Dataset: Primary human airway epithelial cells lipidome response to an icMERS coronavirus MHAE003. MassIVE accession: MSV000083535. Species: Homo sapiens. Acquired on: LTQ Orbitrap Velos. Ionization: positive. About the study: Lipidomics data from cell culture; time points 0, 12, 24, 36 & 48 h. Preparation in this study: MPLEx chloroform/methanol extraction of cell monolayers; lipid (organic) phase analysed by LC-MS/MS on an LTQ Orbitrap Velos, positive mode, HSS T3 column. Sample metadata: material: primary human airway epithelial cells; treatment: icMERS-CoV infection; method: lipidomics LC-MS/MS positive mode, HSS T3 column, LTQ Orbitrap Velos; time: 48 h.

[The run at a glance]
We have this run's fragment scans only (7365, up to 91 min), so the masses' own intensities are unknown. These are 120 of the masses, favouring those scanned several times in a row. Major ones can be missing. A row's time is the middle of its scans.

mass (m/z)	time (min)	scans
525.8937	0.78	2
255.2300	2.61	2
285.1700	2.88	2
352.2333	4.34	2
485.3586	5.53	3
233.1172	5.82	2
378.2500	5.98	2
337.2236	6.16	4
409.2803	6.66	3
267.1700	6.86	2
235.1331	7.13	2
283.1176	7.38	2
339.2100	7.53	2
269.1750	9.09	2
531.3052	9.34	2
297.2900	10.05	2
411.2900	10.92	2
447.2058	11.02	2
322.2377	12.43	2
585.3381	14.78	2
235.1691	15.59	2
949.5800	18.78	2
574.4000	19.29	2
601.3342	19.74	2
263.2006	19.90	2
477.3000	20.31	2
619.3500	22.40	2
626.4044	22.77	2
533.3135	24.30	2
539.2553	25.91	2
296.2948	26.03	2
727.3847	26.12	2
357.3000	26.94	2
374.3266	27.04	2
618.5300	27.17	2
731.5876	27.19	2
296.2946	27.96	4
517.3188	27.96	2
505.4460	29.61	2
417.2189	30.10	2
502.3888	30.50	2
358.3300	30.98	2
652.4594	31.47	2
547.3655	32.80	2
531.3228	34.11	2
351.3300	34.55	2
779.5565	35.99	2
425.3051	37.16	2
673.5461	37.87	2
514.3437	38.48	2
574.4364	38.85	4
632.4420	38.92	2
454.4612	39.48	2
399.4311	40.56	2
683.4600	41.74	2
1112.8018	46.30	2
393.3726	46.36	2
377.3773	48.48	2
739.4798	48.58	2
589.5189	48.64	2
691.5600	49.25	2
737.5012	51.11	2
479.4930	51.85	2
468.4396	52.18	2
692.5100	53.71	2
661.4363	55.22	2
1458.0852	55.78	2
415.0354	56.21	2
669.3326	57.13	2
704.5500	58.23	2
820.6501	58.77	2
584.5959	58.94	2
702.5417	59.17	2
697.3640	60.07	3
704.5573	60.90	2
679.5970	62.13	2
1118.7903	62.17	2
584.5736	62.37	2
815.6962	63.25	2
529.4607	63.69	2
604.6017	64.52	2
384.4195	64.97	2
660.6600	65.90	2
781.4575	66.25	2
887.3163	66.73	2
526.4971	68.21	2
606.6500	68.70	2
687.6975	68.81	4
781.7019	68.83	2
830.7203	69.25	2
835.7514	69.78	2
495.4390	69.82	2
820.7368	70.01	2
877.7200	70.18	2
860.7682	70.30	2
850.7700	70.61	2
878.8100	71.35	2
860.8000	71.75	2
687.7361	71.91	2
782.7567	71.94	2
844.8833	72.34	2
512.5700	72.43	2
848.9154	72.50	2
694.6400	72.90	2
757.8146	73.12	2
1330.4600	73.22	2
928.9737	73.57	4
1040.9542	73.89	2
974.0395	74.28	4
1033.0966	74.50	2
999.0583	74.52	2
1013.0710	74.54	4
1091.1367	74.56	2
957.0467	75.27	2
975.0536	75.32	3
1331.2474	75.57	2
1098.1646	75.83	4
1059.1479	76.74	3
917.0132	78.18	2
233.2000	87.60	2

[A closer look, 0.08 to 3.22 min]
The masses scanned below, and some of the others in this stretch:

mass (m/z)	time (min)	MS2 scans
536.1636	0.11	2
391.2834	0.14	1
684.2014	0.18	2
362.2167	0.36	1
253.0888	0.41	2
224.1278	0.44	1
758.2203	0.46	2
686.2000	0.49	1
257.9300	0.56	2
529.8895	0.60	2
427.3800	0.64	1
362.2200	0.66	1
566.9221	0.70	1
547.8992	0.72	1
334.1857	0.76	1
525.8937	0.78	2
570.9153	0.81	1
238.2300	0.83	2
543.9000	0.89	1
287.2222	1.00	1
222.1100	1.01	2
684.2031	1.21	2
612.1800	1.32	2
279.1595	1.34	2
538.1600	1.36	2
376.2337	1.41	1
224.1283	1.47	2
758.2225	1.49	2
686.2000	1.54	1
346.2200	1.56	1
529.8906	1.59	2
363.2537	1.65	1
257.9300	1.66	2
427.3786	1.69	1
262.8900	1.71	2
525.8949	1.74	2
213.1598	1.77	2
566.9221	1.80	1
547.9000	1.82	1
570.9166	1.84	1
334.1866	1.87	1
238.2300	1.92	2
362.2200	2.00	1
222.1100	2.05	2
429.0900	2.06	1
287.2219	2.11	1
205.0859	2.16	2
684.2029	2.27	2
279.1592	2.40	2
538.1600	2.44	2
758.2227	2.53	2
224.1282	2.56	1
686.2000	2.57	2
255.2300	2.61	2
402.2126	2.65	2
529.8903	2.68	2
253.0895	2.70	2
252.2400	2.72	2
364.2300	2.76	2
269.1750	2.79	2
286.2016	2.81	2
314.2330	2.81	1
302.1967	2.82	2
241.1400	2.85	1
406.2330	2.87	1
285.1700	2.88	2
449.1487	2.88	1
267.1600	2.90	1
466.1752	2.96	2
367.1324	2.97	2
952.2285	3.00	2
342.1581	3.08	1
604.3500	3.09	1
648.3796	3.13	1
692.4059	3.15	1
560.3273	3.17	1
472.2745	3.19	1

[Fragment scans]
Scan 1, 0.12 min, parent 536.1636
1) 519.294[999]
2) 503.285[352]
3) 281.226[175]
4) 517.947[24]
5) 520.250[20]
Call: Ion formula probably C26H26F4N3O3S+. A better scan would help confirm this. Some main peaks are unassigned, so the spectrum may be mixed.

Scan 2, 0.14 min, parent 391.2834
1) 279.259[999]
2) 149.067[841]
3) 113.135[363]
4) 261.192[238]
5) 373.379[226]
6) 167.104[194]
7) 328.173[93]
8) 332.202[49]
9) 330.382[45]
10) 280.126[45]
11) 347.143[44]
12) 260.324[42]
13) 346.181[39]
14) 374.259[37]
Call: Ion formula probably C24H39O4+. A better scan would help confirm this. Some main peaks are unassigned, so the spectrum may be mixed.

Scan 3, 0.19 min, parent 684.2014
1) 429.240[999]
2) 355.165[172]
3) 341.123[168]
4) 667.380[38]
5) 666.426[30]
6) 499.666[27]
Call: Likely siloxane background ion. A better scan would help confirm this.

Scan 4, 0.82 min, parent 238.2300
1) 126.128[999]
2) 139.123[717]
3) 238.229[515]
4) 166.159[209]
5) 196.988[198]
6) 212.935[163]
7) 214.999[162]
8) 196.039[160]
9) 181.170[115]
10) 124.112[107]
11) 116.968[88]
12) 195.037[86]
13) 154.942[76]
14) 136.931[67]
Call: No formula scored well. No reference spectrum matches.

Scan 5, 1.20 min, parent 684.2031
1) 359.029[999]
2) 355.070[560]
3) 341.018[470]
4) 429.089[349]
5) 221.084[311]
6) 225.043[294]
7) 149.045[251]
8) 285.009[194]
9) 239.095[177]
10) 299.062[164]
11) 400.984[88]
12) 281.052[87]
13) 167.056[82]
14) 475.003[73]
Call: Likely siloxane background ion.

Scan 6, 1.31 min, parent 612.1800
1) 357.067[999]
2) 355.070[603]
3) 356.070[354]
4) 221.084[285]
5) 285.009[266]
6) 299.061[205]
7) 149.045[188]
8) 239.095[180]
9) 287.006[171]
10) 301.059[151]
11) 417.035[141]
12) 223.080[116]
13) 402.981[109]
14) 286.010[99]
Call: Likely siloxane background ion. A better scan would help confirm this.

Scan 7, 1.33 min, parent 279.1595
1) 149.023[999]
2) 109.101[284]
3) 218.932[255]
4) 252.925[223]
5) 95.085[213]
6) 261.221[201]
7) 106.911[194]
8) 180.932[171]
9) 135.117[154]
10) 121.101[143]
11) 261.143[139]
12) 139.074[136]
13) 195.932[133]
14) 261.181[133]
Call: Likely formula C16H22O4 ([M+H]+, ion C16H23O4+). Class: Benzene and substituted derivatives.
Structure candidates for C16H22O4 [M+H]+, most likely first: Dibutyl phthalate, CCCCOC(=O)c1ccccc1C(=O)OCCCC: 0.13; none of these: 0.87
Peak formulas, by exact mass: 95.085: C7H11+; 109.101: C8H13+; 121.101: C9H13+; 135.117: C10H15+; 139.074: C8H11O2+; 149.023: C8H5O3+

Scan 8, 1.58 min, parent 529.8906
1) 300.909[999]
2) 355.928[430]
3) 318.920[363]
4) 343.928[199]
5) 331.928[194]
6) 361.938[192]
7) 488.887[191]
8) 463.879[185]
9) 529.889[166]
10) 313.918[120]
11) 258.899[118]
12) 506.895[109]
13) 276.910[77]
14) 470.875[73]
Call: Likely inorganic or metal-containing ion.

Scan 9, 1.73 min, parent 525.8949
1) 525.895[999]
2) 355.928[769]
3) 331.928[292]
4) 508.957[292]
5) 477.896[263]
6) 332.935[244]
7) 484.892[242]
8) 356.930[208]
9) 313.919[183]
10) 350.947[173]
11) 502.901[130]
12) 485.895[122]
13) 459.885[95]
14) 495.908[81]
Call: Likely inorganic or metal-containing ion.

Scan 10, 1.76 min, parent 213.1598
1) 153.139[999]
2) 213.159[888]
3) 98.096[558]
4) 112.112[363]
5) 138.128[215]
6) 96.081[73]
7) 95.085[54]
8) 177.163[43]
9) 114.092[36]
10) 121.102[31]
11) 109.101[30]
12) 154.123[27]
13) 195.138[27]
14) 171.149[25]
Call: Likely formula C11H20N2O2 ([M+H]+, ion C11H21N2O2+).
Peak formulas, by exact mass: 95.085: C7H11+; 96.081: C6H10N+; 98.096: C6H12N+; 112.112: C7H14N+; 138.128: C9H16N+; 153.139: C9H17N2+; 213.159: C11H21N2O2+ (precursor)

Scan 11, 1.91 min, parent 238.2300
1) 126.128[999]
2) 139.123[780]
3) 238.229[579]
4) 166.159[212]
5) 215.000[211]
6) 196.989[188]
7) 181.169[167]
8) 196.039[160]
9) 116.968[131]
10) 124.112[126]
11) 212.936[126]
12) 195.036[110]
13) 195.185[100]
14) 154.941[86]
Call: Fragments with one fitting formula: 124.112 C8H14N+. No formula scored well. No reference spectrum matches.

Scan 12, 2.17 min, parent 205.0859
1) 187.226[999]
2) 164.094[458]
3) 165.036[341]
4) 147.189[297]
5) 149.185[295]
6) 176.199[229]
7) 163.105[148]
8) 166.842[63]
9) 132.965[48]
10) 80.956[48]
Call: Ion formula probably C12H13O3+. This ion alone may not settle the call. Some main peaks are unassigned, so the spectrum may be mixed.

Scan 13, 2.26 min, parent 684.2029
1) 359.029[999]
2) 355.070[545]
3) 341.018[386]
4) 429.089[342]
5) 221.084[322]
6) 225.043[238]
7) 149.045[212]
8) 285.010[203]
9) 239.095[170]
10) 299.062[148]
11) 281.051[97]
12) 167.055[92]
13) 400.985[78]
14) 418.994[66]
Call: Likely siloxane background ion.

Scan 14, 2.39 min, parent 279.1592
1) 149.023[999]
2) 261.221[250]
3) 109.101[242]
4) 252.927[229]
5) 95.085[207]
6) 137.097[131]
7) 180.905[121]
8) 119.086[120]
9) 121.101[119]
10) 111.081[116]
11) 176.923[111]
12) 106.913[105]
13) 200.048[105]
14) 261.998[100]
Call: Likely formula C16H22O4 ([M+H]+, ion C16H23O4+).
Peak formulas, by exact mass: 95.085: C7H11+; 109.101: C8H13+; 111.081: C7H11O+; 119.086: C9H11+; 121.101: C9H13+; 137.097: C9H13O+; 149.023: C8H5O3+

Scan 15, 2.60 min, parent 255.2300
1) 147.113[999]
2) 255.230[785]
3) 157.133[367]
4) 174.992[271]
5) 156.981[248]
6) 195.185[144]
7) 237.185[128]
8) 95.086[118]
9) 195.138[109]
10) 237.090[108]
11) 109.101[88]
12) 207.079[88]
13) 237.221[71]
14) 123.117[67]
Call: Fragments with one fitting formula: 109.101 C8H13+, 95.086 C7H11+. No formula scored well. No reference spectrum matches.

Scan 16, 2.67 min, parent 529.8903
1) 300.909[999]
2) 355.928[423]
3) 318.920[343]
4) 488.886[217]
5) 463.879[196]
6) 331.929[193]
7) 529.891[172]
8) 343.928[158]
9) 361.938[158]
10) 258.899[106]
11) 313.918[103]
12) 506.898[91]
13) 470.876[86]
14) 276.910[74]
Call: Likely inorganic or metal-containing ion.

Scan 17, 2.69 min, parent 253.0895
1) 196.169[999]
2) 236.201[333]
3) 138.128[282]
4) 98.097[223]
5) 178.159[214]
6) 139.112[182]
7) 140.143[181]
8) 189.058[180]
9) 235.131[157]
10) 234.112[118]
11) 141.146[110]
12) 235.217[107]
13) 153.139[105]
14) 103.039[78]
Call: Fragments with one fitting formula: 103.039 C4H7O3+. No formula scored well. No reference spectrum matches.

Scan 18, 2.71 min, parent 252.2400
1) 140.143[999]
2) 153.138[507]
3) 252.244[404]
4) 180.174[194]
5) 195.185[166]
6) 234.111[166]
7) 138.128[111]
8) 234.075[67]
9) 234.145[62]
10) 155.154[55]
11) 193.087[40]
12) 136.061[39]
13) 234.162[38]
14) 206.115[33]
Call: Likely formula C15H29N3 ([M+H]+, ion C15H30N3+).
Peak formulas, by exact mass: 138.128: C9H16N+; 140.143: C9H18N+; 153.138: C9H17N2+; 155.154: C9H19N2+; 180.174: C12H22N+; 195.185: C12H23N2+; 252.244: C15H30N3+ (precursor)

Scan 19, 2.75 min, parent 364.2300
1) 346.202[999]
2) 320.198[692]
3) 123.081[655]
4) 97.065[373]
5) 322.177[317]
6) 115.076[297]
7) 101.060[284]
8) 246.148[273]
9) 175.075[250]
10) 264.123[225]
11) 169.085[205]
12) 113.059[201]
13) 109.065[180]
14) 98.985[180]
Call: No formula scored well. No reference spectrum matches.

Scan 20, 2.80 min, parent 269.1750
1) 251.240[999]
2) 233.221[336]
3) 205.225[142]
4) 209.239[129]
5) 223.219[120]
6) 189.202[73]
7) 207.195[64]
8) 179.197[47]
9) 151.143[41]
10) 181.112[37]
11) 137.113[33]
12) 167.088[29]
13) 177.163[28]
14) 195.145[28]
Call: Ion formula C15H25O4+; adduct and structure open. A better scan would help confirm this. Some main peaks are unassigned, so the spectrum may be mixed.

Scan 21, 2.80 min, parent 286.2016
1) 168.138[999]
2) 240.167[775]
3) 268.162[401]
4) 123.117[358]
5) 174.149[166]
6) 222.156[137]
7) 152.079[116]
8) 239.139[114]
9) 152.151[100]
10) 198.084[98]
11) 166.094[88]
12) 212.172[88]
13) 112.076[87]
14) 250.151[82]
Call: Ion formula probably C15H28NO4+. A better scan would help confirm this.

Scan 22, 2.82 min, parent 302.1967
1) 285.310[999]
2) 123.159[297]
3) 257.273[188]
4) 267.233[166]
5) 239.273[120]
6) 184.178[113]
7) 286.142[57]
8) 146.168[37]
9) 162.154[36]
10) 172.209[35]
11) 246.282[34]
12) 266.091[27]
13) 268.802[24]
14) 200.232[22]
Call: Ion formula C15H28NO5+; adduct and structure open. A better scan would help confirm this. Some main peaks are unassigned, so the spectrum may be mixed.

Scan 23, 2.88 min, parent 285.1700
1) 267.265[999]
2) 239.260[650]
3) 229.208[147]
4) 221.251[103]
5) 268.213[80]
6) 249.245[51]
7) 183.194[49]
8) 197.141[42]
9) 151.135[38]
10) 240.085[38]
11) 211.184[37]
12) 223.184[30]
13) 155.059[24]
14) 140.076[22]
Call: Ion formula C15H25O5+; adduct and structure open. A better scan would help confirm this. Some main peaks are unassigned, so the spectrum may be mixed.

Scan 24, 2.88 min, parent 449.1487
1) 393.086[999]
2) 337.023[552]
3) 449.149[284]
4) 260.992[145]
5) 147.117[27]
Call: Ion formula probably C19H31O8P2+. A better scan would help confirm this.
Structure candidates for C19H30O8P2 [M+H]+, most likely first: CC(C)(C)c1ccc(OP2(=O)OCC3(COP(=O)(O)OC3)CO2)c(C(C)(C)C)c1: 0.32; none of these: 0.68
Peak formulas, by exact mass: 260.992: C5H11O8P2+; 337.023: C11H15O8P2+; 393.086: C15H23O8P2+; 449.149: C19H31O8P2+ (precursor)

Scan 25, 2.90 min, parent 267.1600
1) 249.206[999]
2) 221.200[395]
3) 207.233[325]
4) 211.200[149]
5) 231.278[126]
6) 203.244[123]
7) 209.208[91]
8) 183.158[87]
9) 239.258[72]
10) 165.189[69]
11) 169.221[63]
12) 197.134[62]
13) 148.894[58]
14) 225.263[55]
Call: Ion formula probably C15H23O4+. A better scan would help confirm this. Some main peaks are unassigned, so the spectrum may be mixed.

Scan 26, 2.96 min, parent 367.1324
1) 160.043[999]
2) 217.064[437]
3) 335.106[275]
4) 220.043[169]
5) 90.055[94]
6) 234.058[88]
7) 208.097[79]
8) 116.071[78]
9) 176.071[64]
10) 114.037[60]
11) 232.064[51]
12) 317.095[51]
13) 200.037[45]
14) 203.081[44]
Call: [M+H]+ of C17H22N2O5S, probably COC(=O)C(NC(=O)Cc1ccccc1)C1NC(C(=O)O)C(C)(C)S1. Class: Carboxylic acids and derivatives.
Structure candidates for C17H22N2O5S [M+H]+, most likely first: COC(=O)C(NC(=O)Cc1ccccc1)C1NC(C(=O)O)C(C)(C)S1: 0.72; none of these: 0.28
Peak formulas, by exact mass: 90.055: C3H8NO2+; 114.037: C5H8NS+; 116.071: C5H10NO2+; 160.043: C6H10NO2S+ from *C1NC(C(=O)O)C(C)(C)S1; 176.071: C10H10NO2+; 200.037: C8H10NO3S+; 203.081: C11H11N2O2+; 208.097: C11H14NO3+ from *C(NC(=O)Cc1ccccc1)C(=O)OC; 220.043: C11H10NO2S+; 232.064: C9H14NO4S+ from *C(C(=O)OC)C1NC(C(=O)O)C(C)(C)S1; 234.058: C12H12NO2S+; 317.095: C16H17N2O3S+; 335.106: C16H19N2O4S+

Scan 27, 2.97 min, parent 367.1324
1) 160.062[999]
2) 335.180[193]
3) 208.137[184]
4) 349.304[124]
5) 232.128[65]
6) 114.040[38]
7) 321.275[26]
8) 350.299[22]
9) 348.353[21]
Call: [M+H]+ of C17H22N2O5S; best candidate, uncertain: COC(=O)C(NC(=O)Cc1ccccc1)C1NC(C(=O)O)C(C)(C)S1. A better scan would help confirm this.
Structure candidates for C17H22N2O5S [M+H]+, most likely first: COC(=O)C(NC(=O)Cc1ccccc1)C1NC(C(=O)O)C(C)(C)S1: 0.67; none of these: 0.33
Peak formulas, by exact mass: 160.062: C9H8N2O+•

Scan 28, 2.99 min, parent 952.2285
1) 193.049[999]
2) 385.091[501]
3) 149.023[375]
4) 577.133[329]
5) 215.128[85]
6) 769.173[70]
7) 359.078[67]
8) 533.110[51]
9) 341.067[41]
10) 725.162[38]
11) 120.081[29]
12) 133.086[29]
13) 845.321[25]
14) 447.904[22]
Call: Likely formula C48H38O20 ([M+NH4]+, ion C48H42NO20+).
Structure candidates for C48H38O20 [M+NH4]+, most likely first: O=C(O)c1ccc(C(=O)OCCOC(=O)c2ccc(C(=O)OCCOC(=O)c3ccc(C(=O)OCCOC(=O)c4ccc(C(=O)OCCOC(=O)c5ccc(C(=O)O)cc5)cc4)cc3)cc2)cc1 (in silico): 0.14; O=C(O)c1ccccc1C(=O)OCCOC(=O)c1ccccc1C(=O)OCCOC(=O)c1ccccc1C(=O)OCCOC(=O)c1ccccc1C(=O)OCCOC(=O)c1ccccc1C(=O)O (in silico): 0.05; none of these: 0.81
Peak formulas, by exact mass: 149.023: C8H5O3+; 193.049: C10H9O4+; 215.128: C11H19O4+; 341.067: C18H13O7+; 359.078: C18H15O8+; 385.091: C20H17O8+; 533.110: C28H21O11+; 577.133: C30H25O12+

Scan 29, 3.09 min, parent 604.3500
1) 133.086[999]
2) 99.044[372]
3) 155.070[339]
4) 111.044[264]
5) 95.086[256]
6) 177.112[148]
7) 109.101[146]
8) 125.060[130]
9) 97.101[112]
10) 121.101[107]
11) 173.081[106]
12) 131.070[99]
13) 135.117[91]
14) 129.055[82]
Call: Likely formula C26H50O14 ([M+NH4]+, ion C26H54NO14+).
Peak formulas, by exact mass: 95.086: C7H11+; 97.101: C7H13+; 99.044: C5H7O2+; 109.101: C8H13+; 111.044: C6H7O2+; 121.101: C9H13+; 125.060: C7H9O2+; 129.055: C6H9O3+; 131.070: C6H11O3+; 133.086: C6H13O3+; 135.117: C10H15+; 155.070: C8H11O3+; 173.081: C8H13O4+; 177.112: C8H17O4+

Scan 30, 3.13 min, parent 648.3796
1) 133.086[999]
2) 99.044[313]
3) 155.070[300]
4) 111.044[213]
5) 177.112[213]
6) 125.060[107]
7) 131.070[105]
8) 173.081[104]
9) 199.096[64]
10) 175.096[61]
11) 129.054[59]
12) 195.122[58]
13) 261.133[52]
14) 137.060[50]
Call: Likely formula C28H54O15 ([M+NH4]+, ion C28H58NO15+).
Peak formulas, by exact mass: 99.044: C5H7O2+; 111.044: C6H7O2+; 125.060: C7H9O2+; 129.054: C6H9O3+; 131.070: C6H11O3+; 133.086: C6H13O3+; 137.060: C8H9O2+; 155.070: C8H11O3+; 173.081: C8H13O4+; 175.096: C8H15O4+; 177.112: C8H17O4+; 195.122: C8H19O5+; 199.096: C10H15O4+; 261.133: C12H21O6+

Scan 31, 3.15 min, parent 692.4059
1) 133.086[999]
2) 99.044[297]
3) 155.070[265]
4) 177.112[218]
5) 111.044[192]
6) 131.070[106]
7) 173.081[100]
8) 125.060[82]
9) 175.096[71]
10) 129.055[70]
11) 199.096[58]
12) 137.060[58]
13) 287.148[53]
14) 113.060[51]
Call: Ion formula probably C30H62NO16+.
Peak formulas, by exact mass: 99.044: C5H7O2+; 111.044: C6H7O2+; 113.060: C6H9O2+; 125.060: C7H9O2+; 129.055: C6H9O3+; 131.070: C6H11O3+; 133.086: C6H13O3+; 137.060: C8H9O2+; 155.070: C8H11O3+; 173.081: C8H13O4+; 175.096: C8H15O4+; 177.112: C8H17O4+; 199.096: C10H15O4+; 287.148: C14H23O6+

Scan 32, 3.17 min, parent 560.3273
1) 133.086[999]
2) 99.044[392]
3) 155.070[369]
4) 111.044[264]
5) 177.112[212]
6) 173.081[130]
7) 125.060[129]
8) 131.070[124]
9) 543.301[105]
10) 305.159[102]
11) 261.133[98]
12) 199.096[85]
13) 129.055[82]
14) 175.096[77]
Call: Likely formula C24H46O13 ([M+NH4]+, ion C24H50NO13+).
Peak formulas, by exact mass: 99.044: C5H7O2+; 111.044: C6H7O2+; 125.060: C7H9O2+; 129.055: C6H9O3+; 131.070: C6H11O3+; 133.086: C6H13O3+; 155.070: C8H11O3+; 173.081: C8H13O4+; 175.096: C8H15O4+; 177.112: C8H17O4+; 199.096: C10H15O4+; 261.133: C12H21O6+; 305.159: C14H25O7+; 543.301: C24H47O13+

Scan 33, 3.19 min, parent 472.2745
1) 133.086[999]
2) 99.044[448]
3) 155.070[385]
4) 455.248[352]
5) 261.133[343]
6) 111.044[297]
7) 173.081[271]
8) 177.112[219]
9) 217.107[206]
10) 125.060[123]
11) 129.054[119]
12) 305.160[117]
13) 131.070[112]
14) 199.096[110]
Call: Likely formula C20H38O11 ([M+NH4]+, ion C20H42NO11+).
Peak formulas, by exact mass: 99.044: C5H7O2+; 111.044: C6H7O2+; 125.060: C7H9O2+; 129.054: C6H9O3+; 131.070: C6H11O3+; 133.086: C6H13O3+; 155.070: C8H11O3+; 173.081: C8H13O4+; 177.112: C8H17O4+; 199.096: C10H15O4+; 217.107: C10H17O5+; 455.248: C20H39O11+

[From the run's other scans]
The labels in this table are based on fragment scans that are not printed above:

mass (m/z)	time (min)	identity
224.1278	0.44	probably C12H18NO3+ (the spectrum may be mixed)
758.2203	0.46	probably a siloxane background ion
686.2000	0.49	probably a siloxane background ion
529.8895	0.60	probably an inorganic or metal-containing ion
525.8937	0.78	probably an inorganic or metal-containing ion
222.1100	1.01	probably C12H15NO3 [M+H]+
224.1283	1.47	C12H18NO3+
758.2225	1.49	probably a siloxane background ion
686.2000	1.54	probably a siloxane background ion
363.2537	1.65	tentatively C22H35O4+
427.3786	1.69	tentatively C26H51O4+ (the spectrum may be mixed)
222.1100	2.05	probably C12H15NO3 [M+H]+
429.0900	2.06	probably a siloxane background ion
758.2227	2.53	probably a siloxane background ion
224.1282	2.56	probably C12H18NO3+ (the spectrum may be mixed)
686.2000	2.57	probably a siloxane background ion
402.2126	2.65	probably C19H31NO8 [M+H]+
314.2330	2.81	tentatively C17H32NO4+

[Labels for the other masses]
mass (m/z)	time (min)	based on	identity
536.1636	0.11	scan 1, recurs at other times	tentatively C26H26F4N3O3S+ (the spectrum may be mixed) (perhaps background, or a peak's tail)
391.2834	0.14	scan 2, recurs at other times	tentatively C24H39O4+ (the spectrum may be mixed) (perhaps background, or a peak's tail)
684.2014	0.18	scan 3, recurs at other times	probably a siloxane background ion (perhaps background, or a peak's tail)
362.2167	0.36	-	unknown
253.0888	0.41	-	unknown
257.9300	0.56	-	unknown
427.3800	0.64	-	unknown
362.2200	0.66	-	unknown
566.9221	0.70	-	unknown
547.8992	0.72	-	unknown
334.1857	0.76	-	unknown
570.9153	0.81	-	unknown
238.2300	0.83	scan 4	unknown
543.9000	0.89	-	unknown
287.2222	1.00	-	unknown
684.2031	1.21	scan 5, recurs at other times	probably a siloxane background ion (perhaps background, or a peak's tail)
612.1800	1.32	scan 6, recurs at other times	probably a siloxane background ion (perhaps background, or a peak's tail)
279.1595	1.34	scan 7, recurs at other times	probably C16H22O4 [M+H]+ (perhaps background, or a peak's tail)
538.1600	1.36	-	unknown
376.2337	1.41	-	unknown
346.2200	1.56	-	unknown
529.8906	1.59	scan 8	probably an inorganic or metal-containing ion
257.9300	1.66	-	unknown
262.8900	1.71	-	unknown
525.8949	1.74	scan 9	probably an inorganic or metal-containing ion
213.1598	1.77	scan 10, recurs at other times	probably C11H20N2O2 [M+H]+ (perhaps background, or a peak's tail)
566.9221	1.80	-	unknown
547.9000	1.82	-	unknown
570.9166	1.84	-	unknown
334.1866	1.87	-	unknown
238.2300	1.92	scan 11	unknown
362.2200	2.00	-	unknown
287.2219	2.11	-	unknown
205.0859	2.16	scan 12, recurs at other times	tentatively C12H13O3+ (the spectrum may be mixed) (perhaps background, or a peak's tail)
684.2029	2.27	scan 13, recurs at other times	probably a siloxane background ion (perhaps background, or a peak's tail)
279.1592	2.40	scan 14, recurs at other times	probably C16H22O4 [M+H]+ (perhaps background, or a peak's tail)
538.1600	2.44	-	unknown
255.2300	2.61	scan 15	unknown
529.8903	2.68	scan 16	probably an inorganic or metal-containing ion
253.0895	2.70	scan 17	unknown
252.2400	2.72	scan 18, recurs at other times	probably C15H29N3 [M+H]+ (perhaps background, or a peak's tail)
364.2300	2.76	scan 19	unknown
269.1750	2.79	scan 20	probably C15H25O4+ (the spectrum may be mixed)
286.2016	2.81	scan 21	tentatively C15H28NO4+
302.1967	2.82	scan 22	probably C15H28NO5+ (the spectrum may be mixed)
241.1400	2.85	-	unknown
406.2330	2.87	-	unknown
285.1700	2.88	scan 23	probably C15H25O5+ (the spectrum may be mixed)
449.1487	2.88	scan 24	tentatively C19H31O8P2+
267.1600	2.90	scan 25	tentatively C15H23O4+ (the spectrum may be mixed)
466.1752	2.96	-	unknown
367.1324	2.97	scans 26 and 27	likely COC(=O)C(NC(=O)Cc1ccccc1)C1NC(C(=O)O)C(C)(C)S1, C17H22N2O5S [M+H]+
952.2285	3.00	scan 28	probably C48H38O20 [M+NH4]+
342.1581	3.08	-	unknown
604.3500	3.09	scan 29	probably C26H50O14 [M+NH4]+
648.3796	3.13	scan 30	probably C28H54O15 [M+NH4]+
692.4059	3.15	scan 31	tentatively C30H62NO16+
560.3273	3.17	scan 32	probably C24H46O13 [M+NH4]+
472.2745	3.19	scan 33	probably C20H38O11 [M+NH4]+